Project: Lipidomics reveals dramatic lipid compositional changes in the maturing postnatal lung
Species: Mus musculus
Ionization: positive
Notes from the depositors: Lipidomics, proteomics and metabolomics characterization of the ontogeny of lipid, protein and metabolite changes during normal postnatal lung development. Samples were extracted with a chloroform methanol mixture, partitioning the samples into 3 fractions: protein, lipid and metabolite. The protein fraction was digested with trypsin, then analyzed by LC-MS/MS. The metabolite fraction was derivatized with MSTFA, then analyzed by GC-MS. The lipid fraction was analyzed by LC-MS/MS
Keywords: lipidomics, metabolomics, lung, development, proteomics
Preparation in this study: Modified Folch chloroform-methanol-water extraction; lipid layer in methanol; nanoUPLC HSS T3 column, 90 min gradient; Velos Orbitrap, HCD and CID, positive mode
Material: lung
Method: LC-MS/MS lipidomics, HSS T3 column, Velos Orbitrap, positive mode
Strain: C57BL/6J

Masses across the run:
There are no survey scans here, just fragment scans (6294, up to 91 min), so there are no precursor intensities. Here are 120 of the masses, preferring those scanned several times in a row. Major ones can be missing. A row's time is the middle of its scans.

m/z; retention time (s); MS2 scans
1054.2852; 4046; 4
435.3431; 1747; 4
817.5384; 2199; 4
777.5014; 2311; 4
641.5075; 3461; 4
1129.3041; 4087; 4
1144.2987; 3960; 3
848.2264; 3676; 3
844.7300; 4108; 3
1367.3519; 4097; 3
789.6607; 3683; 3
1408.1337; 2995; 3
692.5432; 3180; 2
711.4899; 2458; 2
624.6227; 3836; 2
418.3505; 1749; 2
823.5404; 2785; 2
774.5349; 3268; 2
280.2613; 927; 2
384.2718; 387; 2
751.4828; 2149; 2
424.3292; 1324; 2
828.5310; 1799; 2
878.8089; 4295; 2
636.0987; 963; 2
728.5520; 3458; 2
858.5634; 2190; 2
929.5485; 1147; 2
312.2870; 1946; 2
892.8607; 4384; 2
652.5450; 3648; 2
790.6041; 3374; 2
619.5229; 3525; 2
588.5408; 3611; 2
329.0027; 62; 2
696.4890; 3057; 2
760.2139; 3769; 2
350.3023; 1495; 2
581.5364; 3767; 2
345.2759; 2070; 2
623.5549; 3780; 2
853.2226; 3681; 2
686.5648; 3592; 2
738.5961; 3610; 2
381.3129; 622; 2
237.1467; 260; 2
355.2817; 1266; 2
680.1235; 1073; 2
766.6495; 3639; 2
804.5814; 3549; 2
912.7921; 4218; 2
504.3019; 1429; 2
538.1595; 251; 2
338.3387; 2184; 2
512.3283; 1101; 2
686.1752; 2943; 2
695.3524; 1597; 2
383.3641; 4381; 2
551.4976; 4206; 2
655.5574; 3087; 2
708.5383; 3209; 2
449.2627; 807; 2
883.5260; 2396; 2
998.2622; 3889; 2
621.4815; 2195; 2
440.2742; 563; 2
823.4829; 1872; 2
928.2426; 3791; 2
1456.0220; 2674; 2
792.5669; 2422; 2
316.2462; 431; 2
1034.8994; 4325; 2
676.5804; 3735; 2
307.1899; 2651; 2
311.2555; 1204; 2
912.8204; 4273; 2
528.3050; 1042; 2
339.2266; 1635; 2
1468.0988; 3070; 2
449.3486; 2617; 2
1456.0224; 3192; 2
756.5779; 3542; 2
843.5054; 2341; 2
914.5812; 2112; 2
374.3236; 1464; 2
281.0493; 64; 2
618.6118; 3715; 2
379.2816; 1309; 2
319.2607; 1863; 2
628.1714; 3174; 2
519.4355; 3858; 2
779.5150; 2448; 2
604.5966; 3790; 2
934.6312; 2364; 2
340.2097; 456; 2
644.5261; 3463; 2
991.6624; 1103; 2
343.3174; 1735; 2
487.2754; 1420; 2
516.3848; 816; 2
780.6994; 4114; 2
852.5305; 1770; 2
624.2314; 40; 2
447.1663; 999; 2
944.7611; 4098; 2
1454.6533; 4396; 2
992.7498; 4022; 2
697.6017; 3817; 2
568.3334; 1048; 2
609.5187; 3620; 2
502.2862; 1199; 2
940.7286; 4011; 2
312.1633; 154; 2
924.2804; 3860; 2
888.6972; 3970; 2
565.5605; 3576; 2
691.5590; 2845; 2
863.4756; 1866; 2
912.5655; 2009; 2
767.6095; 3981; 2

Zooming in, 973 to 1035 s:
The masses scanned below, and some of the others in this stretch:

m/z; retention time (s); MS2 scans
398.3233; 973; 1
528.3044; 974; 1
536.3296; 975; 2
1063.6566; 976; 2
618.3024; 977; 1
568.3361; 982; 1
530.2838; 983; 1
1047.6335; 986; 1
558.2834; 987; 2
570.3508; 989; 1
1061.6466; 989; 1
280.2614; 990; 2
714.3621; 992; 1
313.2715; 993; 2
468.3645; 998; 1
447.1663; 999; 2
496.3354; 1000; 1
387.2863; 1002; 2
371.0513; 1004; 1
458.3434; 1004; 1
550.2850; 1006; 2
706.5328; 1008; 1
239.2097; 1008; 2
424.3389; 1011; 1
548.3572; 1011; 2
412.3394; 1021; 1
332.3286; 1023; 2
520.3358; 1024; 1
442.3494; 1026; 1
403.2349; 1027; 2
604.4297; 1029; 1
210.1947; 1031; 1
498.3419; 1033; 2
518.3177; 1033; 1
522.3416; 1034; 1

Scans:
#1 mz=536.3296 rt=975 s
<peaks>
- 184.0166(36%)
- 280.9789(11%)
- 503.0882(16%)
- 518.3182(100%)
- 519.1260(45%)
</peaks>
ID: Ion formula C26H51NO8P+; adduct and structure open. This scan alone may not settle the call.

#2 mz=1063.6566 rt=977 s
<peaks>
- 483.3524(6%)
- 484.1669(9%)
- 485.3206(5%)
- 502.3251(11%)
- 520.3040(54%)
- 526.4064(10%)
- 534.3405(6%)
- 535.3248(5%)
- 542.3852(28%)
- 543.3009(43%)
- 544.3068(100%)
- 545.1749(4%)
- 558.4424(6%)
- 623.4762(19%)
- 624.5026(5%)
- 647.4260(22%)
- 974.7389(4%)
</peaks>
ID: Tentative composition C52H100N2NaO14P2+. What was isolated is the M+2 isotope of that ion.

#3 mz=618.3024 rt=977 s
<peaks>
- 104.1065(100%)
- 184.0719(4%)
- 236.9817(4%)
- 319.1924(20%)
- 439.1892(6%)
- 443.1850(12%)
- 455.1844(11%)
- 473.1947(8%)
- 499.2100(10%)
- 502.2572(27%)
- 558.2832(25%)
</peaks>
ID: Precursor loses C2H4O2 to 558.2832. Low-mass fragments fit 104.1065 C5H14NO+. Often a marker: 104.1065 (choline); isomers are possible. No formula scored well. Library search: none.

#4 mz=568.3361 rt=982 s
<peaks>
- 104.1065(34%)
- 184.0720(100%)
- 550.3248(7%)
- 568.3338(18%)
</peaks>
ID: [M+H]+ of LPC 22:6, C30H50NO7P (rule-based lipid annotation). The chain is known only by its carbons and double bonds.
Fragment ions: 568.3338 = precursor | 550.3248 = C30H49NO6P+ (H2O lost) | 184.0720 = C5H15NO4P+ | 104.1065 = C5H14NO+

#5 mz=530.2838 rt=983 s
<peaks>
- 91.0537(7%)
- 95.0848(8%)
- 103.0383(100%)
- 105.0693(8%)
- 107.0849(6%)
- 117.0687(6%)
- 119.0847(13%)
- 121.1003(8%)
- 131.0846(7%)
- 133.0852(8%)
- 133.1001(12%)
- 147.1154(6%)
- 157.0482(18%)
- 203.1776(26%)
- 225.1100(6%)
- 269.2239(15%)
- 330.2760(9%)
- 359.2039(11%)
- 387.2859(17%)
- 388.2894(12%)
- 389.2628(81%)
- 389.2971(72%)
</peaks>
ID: Ion formula C26H45NO8P+; adduct and structure open. Estimated probability 0.98. Class: Glycerophospholipids.
Fragment ions: 387.2859 = C25H39O3+ (CH6NO5P lost) | 330.2760 = C22H36NO+ | 269.2239 = C20H29+ | 225.1100 = C12H17O4+ | 203.1776 = C15H23+ | 157.0482 = C7H9O4+ | 147.1154 = C11H15+ | 133.1001 = C10H13+ | 133.0852 = C6H13O3+ | 131.0846 = C10H11+ | 121.1003 = C9H13+ | 119.0847 = C9H11+ | 117.0687 = C9H9+ | 107.0849 = C8H11+ | 105.0693 = C8H9+ | 103.0383 = C4H7O3+ | 95.0848 = C7H11+ | 91.0537 = C7H7+

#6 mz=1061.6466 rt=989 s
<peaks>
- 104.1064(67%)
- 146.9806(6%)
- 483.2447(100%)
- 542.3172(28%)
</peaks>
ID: Ion formula C52H100N2NaO14P2+; adduct and structure open. Estimated probability 0.91. Class: Glycerophospholipids.
Fragment ions: 146.9806 = C2H5NaO4P+ | 104.1064 = C5H14NO+

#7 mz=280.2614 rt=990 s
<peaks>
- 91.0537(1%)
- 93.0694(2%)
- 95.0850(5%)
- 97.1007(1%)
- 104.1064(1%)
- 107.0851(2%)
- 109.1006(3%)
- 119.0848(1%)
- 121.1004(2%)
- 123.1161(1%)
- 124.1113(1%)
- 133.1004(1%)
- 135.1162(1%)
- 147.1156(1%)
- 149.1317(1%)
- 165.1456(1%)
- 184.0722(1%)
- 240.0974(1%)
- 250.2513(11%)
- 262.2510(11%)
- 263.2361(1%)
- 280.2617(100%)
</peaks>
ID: A weak lead: SPB 18:2;O2, C18H35NO2, [M+H-H2O]+. Estimated probability 0.56.
Fragment ions: 280.2617 = precursor | 263.2361 = C18H31O+ (NH3 lost) | 262.2510 = C18H32N+ (H2O lost) | 250.2513 = C17H32N+ (CH2O lost) | 149.1317 = C11H17+ (C7H17NO lost) | 147.1156 = C11H15+ | 135.1162 = C10H15+ (C8H19NO lost) | 133.1004 = C10H13+ | 124.1113 = C8H14N+ (C10H20O lost) | 123.1161 = C9H15+ (C9H19NO lost) | 121.1004 = C9H13+ (C9H21NO lost) | 119.0848 = C9H11+ | 109.1006 = C8H13+ (C10H21NO lost) | 107.0851 = C8H11+ (C10H23NO lost) | 104.1064 = C5H14NO+ (C13H20 lost) | 97.1007 = C7H13+ (C11H21NO lost) | 95.0850 = C7H11+ (C11H23NO lost) | 93.0694 = C7H9+ (C11H25NO lost) | 91.0537 = C7H7+

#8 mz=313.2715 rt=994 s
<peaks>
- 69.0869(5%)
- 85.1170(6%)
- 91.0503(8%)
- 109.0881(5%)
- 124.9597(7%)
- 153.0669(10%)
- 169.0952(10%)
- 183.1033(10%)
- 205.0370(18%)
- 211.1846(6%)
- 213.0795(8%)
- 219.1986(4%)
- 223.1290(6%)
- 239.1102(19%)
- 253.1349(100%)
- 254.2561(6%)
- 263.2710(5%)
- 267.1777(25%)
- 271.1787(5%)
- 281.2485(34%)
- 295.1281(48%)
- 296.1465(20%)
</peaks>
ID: Tentative composition C19H37O3+. This scan alone may not settle the call. Some main peaks are unassigned, so the spectrum may be mixed.

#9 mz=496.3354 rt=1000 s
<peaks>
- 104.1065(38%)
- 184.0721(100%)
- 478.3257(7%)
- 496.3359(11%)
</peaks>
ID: LPC 16:0, C24H50NO7P, [M+H]+; lysophosphatidylcholine by its class-specific fragments. Branching and the place of the chain on the backbone are not determined.
Fragment ions: 496.3359 = precursor | 478.3257 = C24H49NO6P+ (H2O lost) | 184.0721 = C5H15NO4P+ | 104.1065 = C5H14NO+

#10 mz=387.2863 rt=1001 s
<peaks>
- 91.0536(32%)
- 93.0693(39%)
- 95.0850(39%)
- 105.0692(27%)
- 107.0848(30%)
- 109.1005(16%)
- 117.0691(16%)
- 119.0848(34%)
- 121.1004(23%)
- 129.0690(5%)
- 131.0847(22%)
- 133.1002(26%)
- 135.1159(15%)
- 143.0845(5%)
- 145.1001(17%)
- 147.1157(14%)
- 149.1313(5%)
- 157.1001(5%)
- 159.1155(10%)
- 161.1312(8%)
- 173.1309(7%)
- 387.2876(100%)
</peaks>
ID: Ion formula C25H39O3+; adduct and structure open. Estimated probability 0.99.
Fragment ions: 387.2876 = precursor | 173.1309 = C13H17+ | 161.1312 = C12H17+ | 159.1155 = C12H15+ | 157.1001 = C12H13+ | 149.1313 = C11H17+ | 147.1157 = C11H15+ | 145.1001 = C11H13+ | 143.0845 = C11H11+ | 135.1159 = C10H15+ | 133.1002 = C10H13+ | 131.0847 = C10H11+ | 129.0690 = C10H9+ | 121.1004 = C9H13+ | 119.0848 = C9H11+ | 117.0691 = C9H9+ | 109.1005 = C8H13+ | 107.0848 = C8H11+ | 105.0692 = C8H9+ | 95.0850 = C7H11+ | 93.0693 = C7H9+ | 91.0536 = C7H7+

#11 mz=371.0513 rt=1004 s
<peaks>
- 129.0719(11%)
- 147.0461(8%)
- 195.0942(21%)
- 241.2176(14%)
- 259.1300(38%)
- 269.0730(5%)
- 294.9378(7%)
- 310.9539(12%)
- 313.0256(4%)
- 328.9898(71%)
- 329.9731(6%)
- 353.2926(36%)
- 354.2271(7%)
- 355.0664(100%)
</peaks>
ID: Reads as metal adduct ion. This scan alone may not settle the call. Estimated probability 0.76.

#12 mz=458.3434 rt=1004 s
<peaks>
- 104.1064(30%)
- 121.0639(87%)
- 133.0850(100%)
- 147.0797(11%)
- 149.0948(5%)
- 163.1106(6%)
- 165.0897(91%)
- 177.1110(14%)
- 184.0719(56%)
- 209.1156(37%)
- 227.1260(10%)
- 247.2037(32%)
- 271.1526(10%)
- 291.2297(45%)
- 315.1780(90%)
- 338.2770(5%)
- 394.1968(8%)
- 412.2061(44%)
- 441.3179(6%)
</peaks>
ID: Candidate ion formulas, none certain: C25H48NO6+ 0.86. Assuming C25H48NO6+: assigned ions: 441.3179 C25H45O6+, 315.1780 C16H27O6+, 271.1526 C14H23O5+, 247.2037 C17H27O+, 227.1260 C12H19O4+, 209.1156 C12H17O3+, 165.0897 C10H13O2+, 163.1106 C11H15O+, 149.0948 C10H13O+, 147.0797 C10H11O+, 121.0639 C8H9O+. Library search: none.

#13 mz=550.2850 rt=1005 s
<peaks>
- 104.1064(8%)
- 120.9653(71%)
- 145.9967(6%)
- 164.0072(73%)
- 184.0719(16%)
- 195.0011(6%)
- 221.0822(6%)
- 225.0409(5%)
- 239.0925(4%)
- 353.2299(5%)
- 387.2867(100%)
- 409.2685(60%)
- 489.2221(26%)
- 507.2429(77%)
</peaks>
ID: Ion formula C27H46NNaO7P+; adduct and structure open. Estimated probability 0.96. Class: Glycerophospholipids.
Fragment ions: 507.2429 = C25H41NaO7P+ (C2H5N lost) | 409.2685 = C25H38NaO3+ (C2H8NO4P lost) | 387.2867 = C25H39O3+ (C2H7NNaO4P lost) | 195.0011 = C3H9NaO6P+ | 164.0072 = C2H8NNaO4P+ | 145.9967 = C2H6NNaO3P+ | 104.1064 = C5H14NO+

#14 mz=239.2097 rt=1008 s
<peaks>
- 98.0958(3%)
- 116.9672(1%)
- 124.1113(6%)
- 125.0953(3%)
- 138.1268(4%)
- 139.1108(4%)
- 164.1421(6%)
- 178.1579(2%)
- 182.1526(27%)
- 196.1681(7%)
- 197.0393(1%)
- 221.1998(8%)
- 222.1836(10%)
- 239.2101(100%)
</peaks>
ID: Likely formula C14H26N2O ([M+H]+, ion C14H27N2O+). Estimated probability 0.72.
Fragment ions: 239.2101 = precursor | 222.1836 = C14H24NO+ (NH3 lost) | 221.1998 = C14H25N2+ (H2O lost) | 196.1681 = C12H22NO+ (C2H5N lost) | 182.1526 = C11H20NO+ (C3H7N lost) | 178.1579 = C12H20N+ (C2H7NO lost) | 164.1421 = C11H18N+ (C3H9NO lost) | 139.1108 = C9H15O+ (C5H12N2 lost) | 138.1268 = C9H16N+ (C5H11NO lost) | 125.0953 = C8H13O+ (C6H14N2 lost) | 124.1113 = C8H14N+ (C6H13NO lost) | 98.0958 = C6H12N+ (C8H15NO lost)

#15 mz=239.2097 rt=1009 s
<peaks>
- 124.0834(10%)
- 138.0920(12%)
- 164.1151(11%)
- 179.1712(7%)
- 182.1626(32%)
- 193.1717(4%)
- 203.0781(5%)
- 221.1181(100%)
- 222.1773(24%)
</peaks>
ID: Ion formula C14H27N2O+; adduct and structure open. This scan alone may not settle the call. Some main peaks are unassigned, so the spectrum may be mixed.

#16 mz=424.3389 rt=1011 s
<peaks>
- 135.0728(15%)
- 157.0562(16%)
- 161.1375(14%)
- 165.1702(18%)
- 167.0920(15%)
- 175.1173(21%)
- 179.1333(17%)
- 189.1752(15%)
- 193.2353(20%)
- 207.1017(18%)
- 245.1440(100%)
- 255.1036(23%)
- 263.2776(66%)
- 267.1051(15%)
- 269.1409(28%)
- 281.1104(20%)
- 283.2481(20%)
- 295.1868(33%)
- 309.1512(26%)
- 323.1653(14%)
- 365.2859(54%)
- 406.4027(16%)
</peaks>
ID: No formula scored well. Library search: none.

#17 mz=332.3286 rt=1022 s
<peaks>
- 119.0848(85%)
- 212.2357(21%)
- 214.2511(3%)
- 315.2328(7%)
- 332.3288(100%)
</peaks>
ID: Ion formula C23H42N+; adduct and structure open. Estimated probability 1.00. Class: Benzene and substituted derivatives.
Fragment ions: 332.3288 = precursor | 214.2511 = C14H32N+ (C9H10 lost) | 212.2357 = C14H30N+ (C9H12 lost) | 119.0848 = C9H11+

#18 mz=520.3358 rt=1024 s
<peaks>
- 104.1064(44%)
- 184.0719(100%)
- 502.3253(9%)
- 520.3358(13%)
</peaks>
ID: lysophosphatidylcholine; LPC 18:2; C26H50NO7P; [M+H]+.
Fragment ions: 520.3358 = precursor | 502.3253 = C26H49NO6P+ (H2O lost) | 184.0719 = C5H15NO4P+ | 104.1064 = C5H14NO+

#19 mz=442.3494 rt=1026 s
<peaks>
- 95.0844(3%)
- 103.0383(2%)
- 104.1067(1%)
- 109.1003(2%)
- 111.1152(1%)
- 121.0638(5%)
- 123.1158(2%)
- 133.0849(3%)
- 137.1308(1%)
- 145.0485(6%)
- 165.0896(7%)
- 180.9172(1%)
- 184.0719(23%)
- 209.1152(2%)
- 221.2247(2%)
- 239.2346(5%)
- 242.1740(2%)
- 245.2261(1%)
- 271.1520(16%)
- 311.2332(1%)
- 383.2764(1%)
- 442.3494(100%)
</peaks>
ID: Low-mass fragments fit 133.0849 C6H13O3+, 123.1158 C9H15+, 121.0638 C8H9O+, 109.1003 C8H13+, 104.1067 C5H14NO+, 103.0383 C4H7O3+, 95.0844 C7H11+. No formula scored well. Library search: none.

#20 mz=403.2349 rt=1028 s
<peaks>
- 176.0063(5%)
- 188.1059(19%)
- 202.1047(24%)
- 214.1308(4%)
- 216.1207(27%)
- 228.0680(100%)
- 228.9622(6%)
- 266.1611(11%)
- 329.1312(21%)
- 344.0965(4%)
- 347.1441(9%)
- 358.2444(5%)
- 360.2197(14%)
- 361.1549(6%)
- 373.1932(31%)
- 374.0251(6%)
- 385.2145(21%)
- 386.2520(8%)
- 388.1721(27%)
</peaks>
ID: Tentative composition C26H31N2O2+. This scan alone may not settle the call.

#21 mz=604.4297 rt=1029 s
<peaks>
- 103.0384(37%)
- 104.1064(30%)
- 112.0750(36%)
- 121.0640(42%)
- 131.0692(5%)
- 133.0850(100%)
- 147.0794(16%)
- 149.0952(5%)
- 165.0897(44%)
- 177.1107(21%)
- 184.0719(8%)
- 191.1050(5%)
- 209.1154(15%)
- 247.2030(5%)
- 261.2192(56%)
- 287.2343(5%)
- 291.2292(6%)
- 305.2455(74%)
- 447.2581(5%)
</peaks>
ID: Low-mass fragments fit 149.0952 C10H13O+, 133.0850 C6H13O3+, 131.0692 C6H11O3+, 121.0640 C8H9O+, 112.0750 C6H10NO+, 104.1064 C5H14NO+, 103.0384 C4H7O3+. Often a marker: 133.0850 (polyethylene glycol unit), 104.1064 (choline); isomers are possible. Candidate ion formulas, none certain: C39H58NO4+ 0.48. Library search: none.

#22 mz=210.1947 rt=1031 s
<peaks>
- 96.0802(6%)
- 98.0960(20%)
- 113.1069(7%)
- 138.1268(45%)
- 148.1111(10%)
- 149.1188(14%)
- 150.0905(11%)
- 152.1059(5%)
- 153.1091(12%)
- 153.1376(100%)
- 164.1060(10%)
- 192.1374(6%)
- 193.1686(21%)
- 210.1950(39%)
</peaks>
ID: Likely formula C12H23N3 ([M+H]+, ion C12H24N3+). Estimated probability 0.84.
Fragment ions: 210.1950 = precursor | 193.1686 = C12H21N2+ (NH3 lost) | 153.1376 = C9H17N2+ (C3H7N lost) | 149.1188 = C10H15N+• | 138.1268 = C9H16N+ (C3H8N2 lost) | 113.1069 = C6H13N2+ (C6H11N lost) | 98.0960 = C6H12N+ (C6H12N2 lost) | 96.0802 = C6H10N+ (C6H14N2 lost)

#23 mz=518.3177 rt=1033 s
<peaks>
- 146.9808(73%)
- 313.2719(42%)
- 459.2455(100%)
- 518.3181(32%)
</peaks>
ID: A weak lead: LPC 16:0, C24H50NO7P, [M+Na]+. Estimated probability 0.64.
Fragment ions: 518.3181 = precursor | 459.2455 = C21H41NaO7P+ (C3H9N lost) | 313.2719 = C19H37O3+ | 146.9808 = C2H5NaO4P+

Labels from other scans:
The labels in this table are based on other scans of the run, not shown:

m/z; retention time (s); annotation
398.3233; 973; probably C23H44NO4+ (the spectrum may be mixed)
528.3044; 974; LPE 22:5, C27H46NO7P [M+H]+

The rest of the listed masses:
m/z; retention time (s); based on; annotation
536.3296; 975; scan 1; probably C26H51NO8P+
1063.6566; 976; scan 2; perhaps an isotope peak of C52H100N2NaO14P2+
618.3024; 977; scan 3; unknown
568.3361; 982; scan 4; LPC 22:6, C30H50NO7P [M+H]+
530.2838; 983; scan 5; C26H45NO8P+
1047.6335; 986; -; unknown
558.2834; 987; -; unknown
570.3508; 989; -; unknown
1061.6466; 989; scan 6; C52H100N2NaO14P2+
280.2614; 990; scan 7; tentatively SPB 18:2;O2, C18H35NO2 [M+H-H2O]+
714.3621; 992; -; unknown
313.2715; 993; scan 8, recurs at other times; tentatively C19H37O3+ (the spectrum may be mixed) (perhaps background, or a peak's tail)
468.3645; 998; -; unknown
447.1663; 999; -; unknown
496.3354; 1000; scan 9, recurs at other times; LPC 16:0, C24H50NO7P [M+H]+ (perhaps background, or a peak's tail)
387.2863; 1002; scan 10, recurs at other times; C25H39O3+ (perhaps background, or a peak's tail)
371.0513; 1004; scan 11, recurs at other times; probably a metal adduct ion (perhaps background, or a peak's tail)
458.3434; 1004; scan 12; unknown
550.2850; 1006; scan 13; C27H46NNaO7P+
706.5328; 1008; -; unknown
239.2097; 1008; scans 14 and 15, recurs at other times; probably C14H26N2O [M+H]+ (perhaps background, or a peak's tail)
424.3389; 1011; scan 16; unknown
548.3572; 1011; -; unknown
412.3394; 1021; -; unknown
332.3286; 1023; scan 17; C23H42N+
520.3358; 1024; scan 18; LPC 18:2, C26H50NO7P [M+H]+
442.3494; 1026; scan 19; unknown
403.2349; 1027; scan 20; tentatively C26H31N2O2+
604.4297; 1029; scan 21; unknown
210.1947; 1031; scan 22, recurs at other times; probably C12H23N3 [M+H]+ (perhaps background, or a peak's tail)
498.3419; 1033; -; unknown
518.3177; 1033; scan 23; tentatively LPC 16:0, C24H50NO7P [M+Na]+
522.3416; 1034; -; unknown